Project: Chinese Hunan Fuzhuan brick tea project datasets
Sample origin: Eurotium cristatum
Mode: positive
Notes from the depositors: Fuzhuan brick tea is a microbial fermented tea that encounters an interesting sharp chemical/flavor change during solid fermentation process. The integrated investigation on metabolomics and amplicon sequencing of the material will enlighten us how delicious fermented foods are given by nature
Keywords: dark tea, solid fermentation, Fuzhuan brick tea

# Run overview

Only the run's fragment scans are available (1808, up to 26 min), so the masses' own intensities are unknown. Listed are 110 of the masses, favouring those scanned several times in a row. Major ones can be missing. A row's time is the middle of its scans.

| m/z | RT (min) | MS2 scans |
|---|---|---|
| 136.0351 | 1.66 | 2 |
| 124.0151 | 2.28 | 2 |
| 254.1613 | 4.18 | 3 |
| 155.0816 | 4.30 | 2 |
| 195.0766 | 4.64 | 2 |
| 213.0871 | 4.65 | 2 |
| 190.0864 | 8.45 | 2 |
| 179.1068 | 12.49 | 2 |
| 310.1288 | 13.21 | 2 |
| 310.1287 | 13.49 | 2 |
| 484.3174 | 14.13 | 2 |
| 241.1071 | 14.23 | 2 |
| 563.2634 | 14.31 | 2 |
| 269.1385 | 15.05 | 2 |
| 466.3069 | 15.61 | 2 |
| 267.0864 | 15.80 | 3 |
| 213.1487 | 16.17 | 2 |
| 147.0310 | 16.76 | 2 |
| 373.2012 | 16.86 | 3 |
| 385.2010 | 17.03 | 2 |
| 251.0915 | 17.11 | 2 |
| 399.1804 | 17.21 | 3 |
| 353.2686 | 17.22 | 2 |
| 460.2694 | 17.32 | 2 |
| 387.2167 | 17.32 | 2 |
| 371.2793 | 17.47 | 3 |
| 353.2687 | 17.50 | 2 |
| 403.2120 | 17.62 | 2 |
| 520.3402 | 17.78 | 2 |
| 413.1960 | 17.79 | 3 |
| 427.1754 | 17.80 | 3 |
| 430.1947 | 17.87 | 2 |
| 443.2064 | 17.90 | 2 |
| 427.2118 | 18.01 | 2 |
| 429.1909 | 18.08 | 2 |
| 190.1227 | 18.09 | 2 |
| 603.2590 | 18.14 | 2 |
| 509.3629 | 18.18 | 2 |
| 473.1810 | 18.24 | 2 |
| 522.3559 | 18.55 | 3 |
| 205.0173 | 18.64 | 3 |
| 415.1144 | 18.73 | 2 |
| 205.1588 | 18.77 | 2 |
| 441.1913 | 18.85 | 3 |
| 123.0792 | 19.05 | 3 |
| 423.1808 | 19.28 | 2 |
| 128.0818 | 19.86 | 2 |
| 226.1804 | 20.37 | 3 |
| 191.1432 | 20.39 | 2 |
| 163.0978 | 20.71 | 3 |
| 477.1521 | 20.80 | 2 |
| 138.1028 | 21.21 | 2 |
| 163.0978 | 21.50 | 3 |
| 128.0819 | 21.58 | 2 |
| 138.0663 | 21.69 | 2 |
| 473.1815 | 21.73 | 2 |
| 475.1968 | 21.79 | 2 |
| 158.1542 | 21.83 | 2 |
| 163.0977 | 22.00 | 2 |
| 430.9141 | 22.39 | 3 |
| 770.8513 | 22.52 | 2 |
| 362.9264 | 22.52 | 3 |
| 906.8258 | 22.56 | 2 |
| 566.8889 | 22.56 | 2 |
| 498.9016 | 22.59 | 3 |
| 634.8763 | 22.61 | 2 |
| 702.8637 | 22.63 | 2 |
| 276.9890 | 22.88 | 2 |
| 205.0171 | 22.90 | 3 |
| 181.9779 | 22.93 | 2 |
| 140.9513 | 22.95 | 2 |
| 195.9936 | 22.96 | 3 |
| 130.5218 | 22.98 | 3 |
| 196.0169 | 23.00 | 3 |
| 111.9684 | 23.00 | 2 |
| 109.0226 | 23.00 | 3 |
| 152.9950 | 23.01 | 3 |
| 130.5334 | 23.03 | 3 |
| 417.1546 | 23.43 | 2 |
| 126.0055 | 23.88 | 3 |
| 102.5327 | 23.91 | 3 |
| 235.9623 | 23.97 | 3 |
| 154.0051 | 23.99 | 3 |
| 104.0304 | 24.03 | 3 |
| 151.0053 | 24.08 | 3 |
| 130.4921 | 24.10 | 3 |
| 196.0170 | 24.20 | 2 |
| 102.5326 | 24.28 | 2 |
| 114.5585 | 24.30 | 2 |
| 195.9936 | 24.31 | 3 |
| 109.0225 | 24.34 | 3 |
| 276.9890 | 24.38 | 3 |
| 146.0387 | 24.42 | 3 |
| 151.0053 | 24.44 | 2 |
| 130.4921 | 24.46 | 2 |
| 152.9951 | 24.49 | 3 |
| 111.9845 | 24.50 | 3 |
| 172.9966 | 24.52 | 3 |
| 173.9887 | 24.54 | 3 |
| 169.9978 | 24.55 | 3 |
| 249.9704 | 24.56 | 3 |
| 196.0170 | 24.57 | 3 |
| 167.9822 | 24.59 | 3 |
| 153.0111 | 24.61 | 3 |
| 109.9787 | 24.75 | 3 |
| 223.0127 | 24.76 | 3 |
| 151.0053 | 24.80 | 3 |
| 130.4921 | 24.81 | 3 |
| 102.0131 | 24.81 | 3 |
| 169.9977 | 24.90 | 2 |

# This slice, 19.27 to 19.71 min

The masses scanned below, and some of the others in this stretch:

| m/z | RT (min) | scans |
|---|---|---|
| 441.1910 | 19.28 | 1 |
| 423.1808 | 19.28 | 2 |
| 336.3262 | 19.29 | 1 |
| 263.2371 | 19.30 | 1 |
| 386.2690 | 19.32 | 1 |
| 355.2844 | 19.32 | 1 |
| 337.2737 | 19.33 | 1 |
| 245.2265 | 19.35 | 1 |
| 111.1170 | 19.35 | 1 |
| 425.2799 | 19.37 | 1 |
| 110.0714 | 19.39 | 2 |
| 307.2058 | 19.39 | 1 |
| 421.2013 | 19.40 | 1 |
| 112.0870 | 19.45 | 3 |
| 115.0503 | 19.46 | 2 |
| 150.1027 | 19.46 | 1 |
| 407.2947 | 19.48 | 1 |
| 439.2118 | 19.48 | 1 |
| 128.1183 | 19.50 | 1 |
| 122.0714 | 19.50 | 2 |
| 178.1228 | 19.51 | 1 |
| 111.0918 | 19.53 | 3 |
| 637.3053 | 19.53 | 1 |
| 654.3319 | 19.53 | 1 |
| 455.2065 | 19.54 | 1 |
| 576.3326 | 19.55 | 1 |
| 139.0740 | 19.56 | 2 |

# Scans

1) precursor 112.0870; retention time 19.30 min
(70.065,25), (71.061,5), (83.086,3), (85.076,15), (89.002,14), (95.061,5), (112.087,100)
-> Likely formula C5H9N3 ([M+H]+, ion C5H10N3+). (p = 0.95). Likely class: Azoles.
Structure candidates for C5H9N3 [M+H]+, most likely first:
4,5-dimethyl-1H-imidazol-2-amine, Cc1nc(N)[nH]c1C, p=0.25
3,5-dimethyl-4H-imidazol-2-imine, CC1=NC(=N)N(C)C1, p=0.05
4-methyl-1,4-dihydropyrimidin-2-amine, CC1C=CNC(N)=N1, p=0.04
none of these, p=0.66
Annotated peaks:
m/z 70.065 C4H8N+ loss of CH2N2
m/z 71.061 C3H7N2+ loss of C2H3N
m/z 85.076 C4H9N2+ loss of HCN
m/z 95.061 C5H7N2+ loss of NH3
m/z 112.087 C5H10N3+ (precursor)

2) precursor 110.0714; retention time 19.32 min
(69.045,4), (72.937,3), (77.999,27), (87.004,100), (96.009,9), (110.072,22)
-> Best ion formula, uncertain: C5H8N3+. A better scan would help confirm this. Some main peaks are unassigned, so the spectrum may be mixed.

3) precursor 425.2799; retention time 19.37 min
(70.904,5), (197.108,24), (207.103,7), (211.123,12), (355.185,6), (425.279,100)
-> Likely formula C26H36N2O3 ([M+H]+, ion C26H37N2O3+). (p = 0.78).
Annotated peaks:
m/z 197.108 C13H13N2+
m/z 207.103 C12H15O3+
m/z 211.123 C14H15N2+
m/z 425.279 C26H37N2O3+ (precursor)

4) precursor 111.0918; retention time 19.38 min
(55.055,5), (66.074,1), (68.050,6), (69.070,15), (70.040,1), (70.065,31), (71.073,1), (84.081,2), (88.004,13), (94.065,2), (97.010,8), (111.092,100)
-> Best ion formula, uncertain: C6H11N2+. (p = 0.59).
Annotated peaks:
m/z 55.055 C4H7+ loss of C2H4N2
m/z 68.050 C4H6N+ loss of C2H5N
m/z 69.070 C5H9+ loss of CH2N2
m/z 70.065 C4H8N+ loss of C2H3N
m/z 84.081 C5H10N+ loss of HCN
m/z 94.065 C6H8N+ loss of NH3
m/z 111.092 C6H11N2+ (precursor)

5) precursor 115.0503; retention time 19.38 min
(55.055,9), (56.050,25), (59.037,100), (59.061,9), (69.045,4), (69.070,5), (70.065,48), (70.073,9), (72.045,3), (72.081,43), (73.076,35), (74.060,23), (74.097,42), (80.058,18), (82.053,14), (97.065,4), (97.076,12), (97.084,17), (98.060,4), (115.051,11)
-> Best ion formula, uncertain: C4H7N2O2+.

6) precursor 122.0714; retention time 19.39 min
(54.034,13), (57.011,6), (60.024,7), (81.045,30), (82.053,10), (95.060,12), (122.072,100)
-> Composition C6H8N3+; not identified further. (p = 1.00).
Annotated peaks:
m/z 54.034 C3H4N+ loss of C3H4N2
m/z 81.045 C4H5N2+ loss of C2H3N
m/z 95.060 C5H7N2+ loss of HCN
m/z 122.072 C6H8N3+ (precursor)

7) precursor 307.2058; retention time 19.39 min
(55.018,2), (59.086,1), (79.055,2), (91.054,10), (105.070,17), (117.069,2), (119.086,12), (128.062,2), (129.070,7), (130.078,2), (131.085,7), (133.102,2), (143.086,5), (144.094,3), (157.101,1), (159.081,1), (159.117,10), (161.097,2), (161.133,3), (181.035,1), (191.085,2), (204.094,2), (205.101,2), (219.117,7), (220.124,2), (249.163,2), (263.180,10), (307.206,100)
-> Composition C22H27O+; not identified further. (p = 0.96).
Annotated peaks:
m/z 55.018 C3H3O+
m/z 59.086 C4H11+
m/z 79.055 C6H7+
m/z 91.054 C7H7+
m/z 105.070 C8H9+
m/z 117.069 C9H9+ loss of C13H18O
m/z 119.086 C9H11+ loss of C13H16O
m/z 128.062 C10H8+•
m/z 129.070 C10H9+ loss of C12H18O
m/z 130.078 C10H10+•
m/z 131.085 C10H11+ loss of C12H16O
m/z 133.102 C10H13+ loss of C12H14O
m/z 143.086 C11H11+ loss of C11H16O
m/z 144.094 C11H12+•
m/z 157.101 C12H13+ loss of C10H14O
m/z 159.081 C11H11O+ loss of C11H16
m/z 159.117 C12H15+ loss of C10H12O
m/z 161.097 C11H13O+ loss of C11H14
m/z 161.133 C12H17+ loss of C10H10O
m/z 191.085 C15H11+ loss of C7H16O
m/z 204.094 C16H12+•
m/z 205.101 C16H13+ loss of C6H14O
m/z 219.117 C17H15+ loss of C5H12O
m/z 220.124 C17H16+•
m/z 263.180 C20H23+ loss of C2H4O
m/z 307.206 C22H27O+ (precursor)

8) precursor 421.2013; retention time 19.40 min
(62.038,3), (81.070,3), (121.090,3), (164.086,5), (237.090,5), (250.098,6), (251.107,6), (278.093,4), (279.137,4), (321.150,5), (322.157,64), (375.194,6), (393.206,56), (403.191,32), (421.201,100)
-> Best ion formula, uncertain: C26H29O5+. (p = 0.88).
Annotated peaks:
m/z 81.070 C6H9+
m/z 251.107 C17H15O2+ loss of C9H14O3
m/z 321.150 C21H21O3+ loss of C5H8O2
m/z 322.157 C21H22O3+•
m/z 393.206 C25H29O4+ loss of CO
m/z 403.191 C26H27O4+ loss of H2O
m/z 421.201 C26H29O5+ (precursor)

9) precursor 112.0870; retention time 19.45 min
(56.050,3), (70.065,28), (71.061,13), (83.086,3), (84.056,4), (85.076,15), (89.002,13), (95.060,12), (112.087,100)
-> Composition C5H10N3+; not identified further. (p = 1.00).
Annotated peaks:
m/z 56.050 C3H6N+ loss of C2H4N2
m/z 70.065 C4H8N+ loss of CH2N2
m/z 71.061 C3H7N2+ loss of C2H3N
m/z 84.056 C3H6N3+ loss of C2H4
m/z 85.076 C4H9N2+ loss of HCN
m/z 95.060 C5H7N2+ loss of NH3
m/z 112.087 C5H10N3+ (precursor)

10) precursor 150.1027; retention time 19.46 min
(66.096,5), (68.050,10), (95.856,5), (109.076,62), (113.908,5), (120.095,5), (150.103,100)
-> Composition C8H12N3+; not identified further. (p = 0.99).
Annotated peaks:
m/z 68.050 C4H6N+ loss of C4H6N2
m/z 109.076 C6H9N2+ loss of C2H3N
m/z 150.103 C8H12N3+ (precursor)

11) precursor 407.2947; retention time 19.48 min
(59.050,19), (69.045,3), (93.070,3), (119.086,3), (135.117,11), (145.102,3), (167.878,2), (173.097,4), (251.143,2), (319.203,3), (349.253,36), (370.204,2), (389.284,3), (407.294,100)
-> Best ion formula, uncertain: C28H39O2+. (p = 0.79).
Annotated peaks:
m/z 59.050 C3H7O+
m/z 93.070 C7H9+
m/z 119.086 C9H11+
m/z 135.117 C10H15+
m/z 145.102 C11H13+
m/z 173.097 C12H13O+
m/z 251.143 C18H19O+ loss of C10H20O
m/z 349.253 C25H33O+ loss of C3H6O
m/z 389.284 C28H37O+ loss of H2O
m/z 407.294 C28H39O2+ (precursor)

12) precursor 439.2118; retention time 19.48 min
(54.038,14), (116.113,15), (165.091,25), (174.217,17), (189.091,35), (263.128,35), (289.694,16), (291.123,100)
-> Best ion formula, uncertain: C26H31O6+. (p = 0.83).
Annotated peaks:
m/z 165.091 C10H13O2+
m/z 189.091 C12H13O2+
m/z 263.128 C15H19O4+ loss of C11H12O2
m/z 291.123 C16H19O5+ loss of C10H12O

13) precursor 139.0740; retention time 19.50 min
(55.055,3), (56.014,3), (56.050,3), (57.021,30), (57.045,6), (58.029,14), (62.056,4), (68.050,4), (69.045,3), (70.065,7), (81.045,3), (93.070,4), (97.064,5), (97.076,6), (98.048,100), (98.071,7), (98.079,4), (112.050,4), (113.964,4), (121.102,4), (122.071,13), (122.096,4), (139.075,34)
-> Fragments with one fitting formula: 122.071 C6H8N3+, 98.071 C4H8N3+, 97.076 C5H9N2+, 70.065 C4H8N+.

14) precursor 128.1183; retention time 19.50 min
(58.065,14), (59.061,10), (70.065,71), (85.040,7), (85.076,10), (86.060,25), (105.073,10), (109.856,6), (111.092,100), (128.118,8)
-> Likely formula C6H13N3 ([M+H]+, ion C6H14N3+). (p = 0.90).
Structure candidates for C6H13N3 [M+H]+, most likely first:
2-(2-methyl-4,5-dihydroimidazol-1-yl)ethanamine, CC1=NCCN1CCN, p=0.23
(2-methyl-1,4,5,6-tetrahydropyrimidin-6-yl)methanamine, CC1=NCCC(CN)N1, p=0.06
2,6-dimethyl-1,4,5,6-tetrahydropyrimidin-4-amine, CC1=NC(N)CC(C)N1, p=0.04
none of these, p=0.67
Annotated peaks:
m/z 58.065 C3H8N+ loss of C3H6N2
m/z 59.061 C2H7N2+ loss of C4H7N
m/z 70.065 C4H8N+ loss of C2H6N2
m/z 85.076 C4H9N2+ loss of C2H5N
m/z 111.092 C6H11N2+ loss of NH3
m/z 128.118 C6H14N3+ (precursor)

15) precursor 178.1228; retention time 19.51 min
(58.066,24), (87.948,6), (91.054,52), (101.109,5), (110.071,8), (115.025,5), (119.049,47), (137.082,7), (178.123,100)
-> Composition C11H16NO+; not identified further. (p = 1.00).
Structure candidates for C11H16NO [M]+, most likely first:
trimethyl(phenacyl)azanium, C[N+](C)(C)CC(=O)c1ccccc1, p=0.45
(4-formylphenyl)methyl-trimethylazanium, C[N+](C)(C)Cc1ccc(C=O)cc1, p=0.07
trimethyl-(2-oxo-1-phenylethyl)azanium, C[N+](C)(C)C(C=O)c1ccccc1, p=0.04
none of these, p=0.44
Annotated peaks:
m/z 58.066 C3H8N+ loss of C8H8O
m/z 91.054 C7H7+ loss of C4H9NO
m/z 119.049 C8H7O+ loss of C3H9N
m/z 178.123 C11H16NO+ (precursor)

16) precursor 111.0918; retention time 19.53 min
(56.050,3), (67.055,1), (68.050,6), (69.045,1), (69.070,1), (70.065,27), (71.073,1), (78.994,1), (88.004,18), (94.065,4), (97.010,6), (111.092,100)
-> Composition C6H11N2+; not identified further. (p = 1.00).
Annotated peaks:
m/z 56.050 C3H6N+ loss of C3H5N
m/z 68.050 C4H6N+ loss of C2H5N
m/z 70.065 C4H8N+ loss of C2H3N
m/z 94.065 C6H8N+ loss of NH3
m/z 111.092 C6H11N2+ (precursor)

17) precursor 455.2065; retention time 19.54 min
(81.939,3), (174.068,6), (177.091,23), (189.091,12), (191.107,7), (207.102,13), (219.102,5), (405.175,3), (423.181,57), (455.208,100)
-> Best ion formula, uncertain: C26H31O7+. (p = 0.78).
Annotated peaks:
m/z 174.068 C11H10O2+•
m/z 177.091 C11H13O2+
m/z 189.091 C12H13O2+
m/z 191.107 C12H15O2+
m/z 207.102 C12H15O3+
m/z 219.102 C13H15O3+
m/z 423.181 C25H27O6+ loss of CH4O
m/z 455.208 C26H31O7+ (precursor)

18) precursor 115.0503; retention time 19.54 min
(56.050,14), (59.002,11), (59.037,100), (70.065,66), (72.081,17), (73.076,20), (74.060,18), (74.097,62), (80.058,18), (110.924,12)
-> Best ion formula, uncertain: C4H7N2O2+.

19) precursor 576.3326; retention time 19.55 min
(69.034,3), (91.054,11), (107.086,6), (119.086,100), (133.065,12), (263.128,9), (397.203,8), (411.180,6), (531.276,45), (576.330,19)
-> Precursor loses C2H7N to 531.276. Formula candidates: C35H46NO6+ 0.72. Under C35H46NO6+: assigned product ions: 531.276 C33H39O6+, 411.180 C24H27O6+, 397.203 C24H29O5+, 263.128 C15H19O4+, 133.065 C9H9O+, 119.086 C9H11+, 107.086 C8H11+, 91.054 C7H7+.

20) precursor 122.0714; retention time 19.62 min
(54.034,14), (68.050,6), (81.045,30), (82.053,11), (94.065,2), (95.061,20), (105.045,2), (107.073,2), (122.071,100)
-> Composition C6H8N3+; not identified further. (p = 1.00).
Annotated peaks:
m/z 54.034 C3H4N+ loss of C3H4N2
m/z 68.050 C4H6N+ loss of C2H2N2
m/z 81.045 C4H5N2+ loss of C2H3N
m/z 95.061 C5H7N2+ loss of HCN
m/z 105.045 C6H5N2+ loss of NH3
m/z 122.071 C6H8N3+ (precursor)

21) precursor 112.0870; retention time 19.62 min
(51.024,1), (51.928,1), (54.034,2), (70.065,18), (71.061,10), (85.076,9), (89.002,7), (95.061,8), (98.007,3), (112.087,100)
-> Composition C5H10N3+; not identified further. (p = 1.00).
Annotated peaks:
m/z 51.024 C4H3+ loss of CH7N3
m/z 54.034 C3H4N+ loss of C2H6N2
m/z 70.065 C4H8N+ loss of CH2N2
m/z 71.061 C3H7N2+ loss of C2H3N
m/z 85.076 C4H9N2+ loss of HCN
m/z 95.061 C5H7N2+ loss of NH3
m/z 112.087 C5H10N3+ (precursor)

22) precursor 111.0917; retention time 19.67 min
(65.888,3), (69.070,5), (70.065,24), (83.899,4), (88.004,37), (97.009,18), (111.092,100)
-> Composition C6H11N2+; not identified further.

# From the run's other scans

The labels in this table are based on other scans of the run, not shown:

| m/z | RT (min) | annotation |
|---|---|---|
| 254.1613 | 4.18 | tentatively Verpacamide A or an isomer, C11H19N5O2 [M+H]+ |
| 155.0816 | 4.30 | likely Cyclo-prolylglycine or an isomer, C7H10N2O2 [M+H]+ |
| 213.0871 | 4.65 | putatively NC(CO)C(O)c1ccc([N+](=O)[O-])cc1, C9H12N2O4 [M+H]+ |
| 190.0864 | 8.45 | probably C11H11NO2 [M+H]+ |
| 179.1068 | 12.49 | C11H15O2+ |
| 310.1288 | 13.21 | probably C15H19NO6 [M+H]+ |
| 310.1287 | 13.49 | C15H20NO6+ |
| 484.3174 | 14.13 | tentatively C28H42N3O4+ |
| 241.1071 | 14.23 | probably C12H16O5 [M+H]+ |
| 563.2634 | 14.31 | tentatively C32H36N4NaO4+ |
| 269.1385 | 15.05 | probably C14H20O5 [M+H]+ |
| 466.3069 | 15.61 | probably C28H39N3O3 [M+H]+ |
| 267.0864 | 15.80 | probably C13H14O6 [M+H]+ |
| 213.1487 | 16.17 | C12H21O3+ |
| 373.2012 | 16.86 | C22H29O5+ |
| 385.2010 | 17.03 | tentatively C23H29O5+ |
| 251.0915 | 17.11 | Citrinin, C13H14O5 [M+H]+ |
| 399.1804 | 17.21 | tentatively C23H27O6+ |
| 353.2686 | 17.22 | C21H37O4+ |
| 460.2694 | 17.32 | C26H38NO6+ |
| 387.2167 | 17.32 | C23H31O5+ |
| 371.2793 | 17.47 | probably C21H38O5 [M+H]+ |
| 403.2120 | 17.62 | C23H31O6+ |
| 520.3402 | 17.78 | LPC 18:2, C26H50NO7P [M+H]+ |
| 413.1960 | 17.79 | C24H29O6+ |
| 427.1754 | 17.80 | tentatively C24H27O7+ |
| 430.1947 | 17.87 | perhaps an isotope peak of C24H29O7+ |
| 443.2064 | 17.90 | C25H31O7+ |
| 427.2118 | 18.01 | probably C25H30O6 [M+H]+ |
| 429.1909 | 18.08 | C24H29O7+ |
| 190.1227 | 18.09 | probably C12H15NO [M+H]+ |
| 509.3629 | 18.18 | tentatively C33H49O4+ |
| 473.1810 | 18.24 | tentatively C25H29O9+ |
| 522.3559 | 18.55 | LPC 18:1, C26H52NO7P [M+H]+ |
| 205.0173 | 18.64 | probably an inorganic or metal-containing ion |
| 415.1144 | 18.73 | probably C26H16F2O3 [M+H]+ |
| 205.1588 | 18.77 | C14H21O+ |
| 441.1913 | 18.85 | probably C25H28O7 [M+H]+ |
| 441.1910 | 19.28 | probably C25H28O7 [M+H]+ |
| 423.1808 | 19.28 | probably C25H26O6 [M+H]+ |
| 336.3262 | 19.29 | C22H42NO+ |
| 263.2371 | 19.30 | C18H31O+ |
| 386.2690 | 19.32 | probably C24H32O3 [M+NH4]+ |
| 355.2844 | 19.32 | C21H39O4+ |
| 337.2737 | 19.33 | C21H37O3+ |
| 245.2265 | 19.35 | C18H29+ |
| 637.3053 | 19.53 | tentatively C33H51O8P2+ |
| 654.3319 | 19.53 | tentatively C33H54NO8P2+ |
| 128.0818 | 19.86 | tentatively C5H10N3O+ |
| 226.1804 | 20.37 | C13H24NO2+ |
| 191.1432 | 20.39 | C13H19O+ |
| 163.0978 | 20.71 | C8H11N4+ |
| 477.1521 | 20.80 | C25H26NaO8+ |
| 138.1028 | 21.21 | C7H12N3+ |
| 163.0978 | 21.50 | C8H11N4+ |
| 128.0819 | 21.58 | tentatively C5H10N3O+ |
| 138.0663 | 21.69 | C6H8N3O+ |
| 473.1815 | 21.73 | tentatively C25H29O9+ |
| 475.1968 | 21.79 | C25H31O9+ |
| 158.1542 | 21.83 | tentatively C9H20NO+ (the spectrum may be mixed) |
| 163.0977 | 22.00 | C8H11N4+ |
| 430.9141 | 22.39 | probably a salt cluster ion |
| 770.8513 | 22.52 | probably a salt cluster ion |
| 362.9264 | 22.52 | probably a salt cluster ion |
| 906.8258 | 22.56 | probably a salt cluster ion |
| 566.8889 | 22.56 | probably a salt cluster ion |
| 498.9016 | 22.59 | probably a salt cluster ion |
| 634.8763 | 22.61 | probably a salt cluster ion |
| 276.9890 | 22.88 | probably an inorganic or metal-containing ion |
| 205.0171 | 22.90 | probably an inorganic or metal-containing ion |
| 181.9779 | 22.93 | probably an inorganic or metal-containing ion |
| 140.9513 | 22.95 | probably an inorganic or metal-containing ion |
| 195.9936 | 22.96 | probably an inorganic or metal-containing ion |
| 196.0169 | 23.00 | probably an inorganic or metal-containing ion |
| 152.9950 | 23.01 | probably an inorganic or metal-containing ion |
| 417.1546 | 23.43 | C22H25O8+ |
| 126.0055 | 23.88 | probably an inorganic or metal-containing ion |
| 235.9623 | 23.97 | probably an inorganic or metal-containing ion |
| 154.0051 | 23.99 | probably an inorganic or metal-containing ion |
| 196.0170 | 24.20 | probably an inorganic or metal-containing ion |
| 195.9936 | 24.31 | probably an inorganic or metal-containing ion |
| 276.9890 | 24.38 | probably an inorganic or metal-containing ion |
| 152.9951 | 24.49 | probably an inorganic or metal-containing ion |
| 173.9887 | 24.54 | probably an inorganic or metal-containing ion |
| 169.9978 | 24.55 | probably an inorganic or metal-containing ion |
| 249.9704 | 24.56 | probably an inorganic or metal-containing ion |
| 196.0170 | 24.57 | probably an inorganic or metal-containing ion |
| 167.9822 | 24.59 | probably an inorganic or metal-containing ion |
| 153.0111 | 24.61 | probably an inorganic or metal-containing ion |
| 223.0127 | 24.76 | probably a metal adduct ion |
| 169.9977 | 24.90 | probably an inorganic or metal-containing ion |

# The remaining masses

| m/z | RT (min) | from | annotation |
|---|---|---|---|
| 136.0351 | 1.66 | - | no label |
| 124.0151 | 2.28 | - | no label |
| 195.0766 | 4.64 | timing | probably [M+H-H2O]+ of the molecule that gives 213.0871 (putatively NC(CO)C(O)c1ccc([N+](=O)[O-])cc1) |
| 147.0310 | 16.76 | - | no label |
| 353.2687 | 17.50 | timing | probably [M+H-H2O]+ of the molecule that gives 371.2793 (C21H38O5) |
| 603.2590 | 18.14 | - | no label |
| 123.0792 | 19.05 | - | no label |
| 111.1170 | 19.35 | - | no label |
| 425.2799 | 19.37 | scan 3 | probably C26H36N2O3 [M+H]+ |
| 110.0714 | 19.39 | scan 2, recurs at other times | tentatively C5H8N3+ (the spectrum may be mixed) (perhaps background, or a peak's tail) |
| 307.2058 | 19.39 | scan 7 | C22H27O+ |
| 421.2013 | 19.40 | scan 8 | tentatively C26H29O5+ |
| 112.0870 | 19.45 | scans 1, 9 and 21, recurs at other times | probably C5H9N3 [M+H]+ (perhaps background, or a peak's tail) |
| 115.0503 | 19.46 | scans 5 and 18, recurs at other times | tentatively C4H7N2O2+ (perhaps background, or a peak's tail) |
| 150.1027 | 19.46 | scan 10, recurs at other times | C8H12N3+ (perhaps background, or a peak's tail) |
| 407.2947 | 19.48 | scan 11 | tentatively C28H39O2+ |
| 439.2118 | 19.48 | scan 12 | tentatively C26H31O6+ |
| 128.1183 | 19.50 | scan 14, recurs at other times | probably C6H13N3 [M+H]+ (perhaps background, or a peak's tail) |
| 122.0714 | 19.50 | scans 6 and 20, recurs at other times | C6H8N3+ (perhaps background, or a peak's tail) |
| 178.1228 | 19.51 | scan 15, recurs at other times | C11H16NO+ (perhaps background, or a peak's tail) |
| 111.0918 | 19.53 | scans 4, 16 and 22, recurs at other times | tentatively C6H11N2+ (perhaps background, or a peak's tail) |
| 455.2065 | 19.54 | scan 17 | tentatively C26H31O7+ |
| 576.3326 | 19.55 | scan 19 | no label |
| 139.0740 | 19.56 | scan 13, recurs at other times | no label (perhaps background, or a peak's tail) |
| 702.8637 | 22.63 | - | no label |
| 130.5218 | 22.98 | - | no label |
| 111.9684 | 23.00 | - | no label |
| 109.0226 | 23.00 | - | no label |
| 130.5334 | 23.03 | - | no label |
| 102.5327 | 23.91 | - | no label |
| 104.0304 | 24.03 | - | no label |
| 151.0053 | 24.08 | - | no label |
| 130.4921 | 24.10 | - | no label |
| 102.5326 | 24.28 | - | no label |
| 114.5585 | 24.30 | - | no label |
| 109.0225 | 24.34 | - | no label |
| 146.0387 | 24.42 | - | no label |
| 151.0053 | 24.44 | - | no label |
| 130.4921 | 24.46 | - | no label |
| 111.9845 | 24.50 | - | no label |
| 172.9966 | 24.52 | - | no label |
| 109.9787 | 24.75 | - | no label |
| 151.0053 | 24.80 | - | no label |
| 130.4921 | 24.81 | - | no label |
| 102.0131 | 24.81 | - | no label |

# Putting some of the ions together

- At 4.65 min, 2 masses probably come from one molecule, putatively NC(CO)C(O)c1ccc([N+](=O)[O-])cc1 (C9H12N2O4): 213.0871 [M+H]+ and 195.0766 [M+H-H2O]+.
- At 17.47 min, 2 masses probably come from one molecule, C21H38O5: 371.2793 [M+H]+ and 353.2687 [M+H-H2O]+.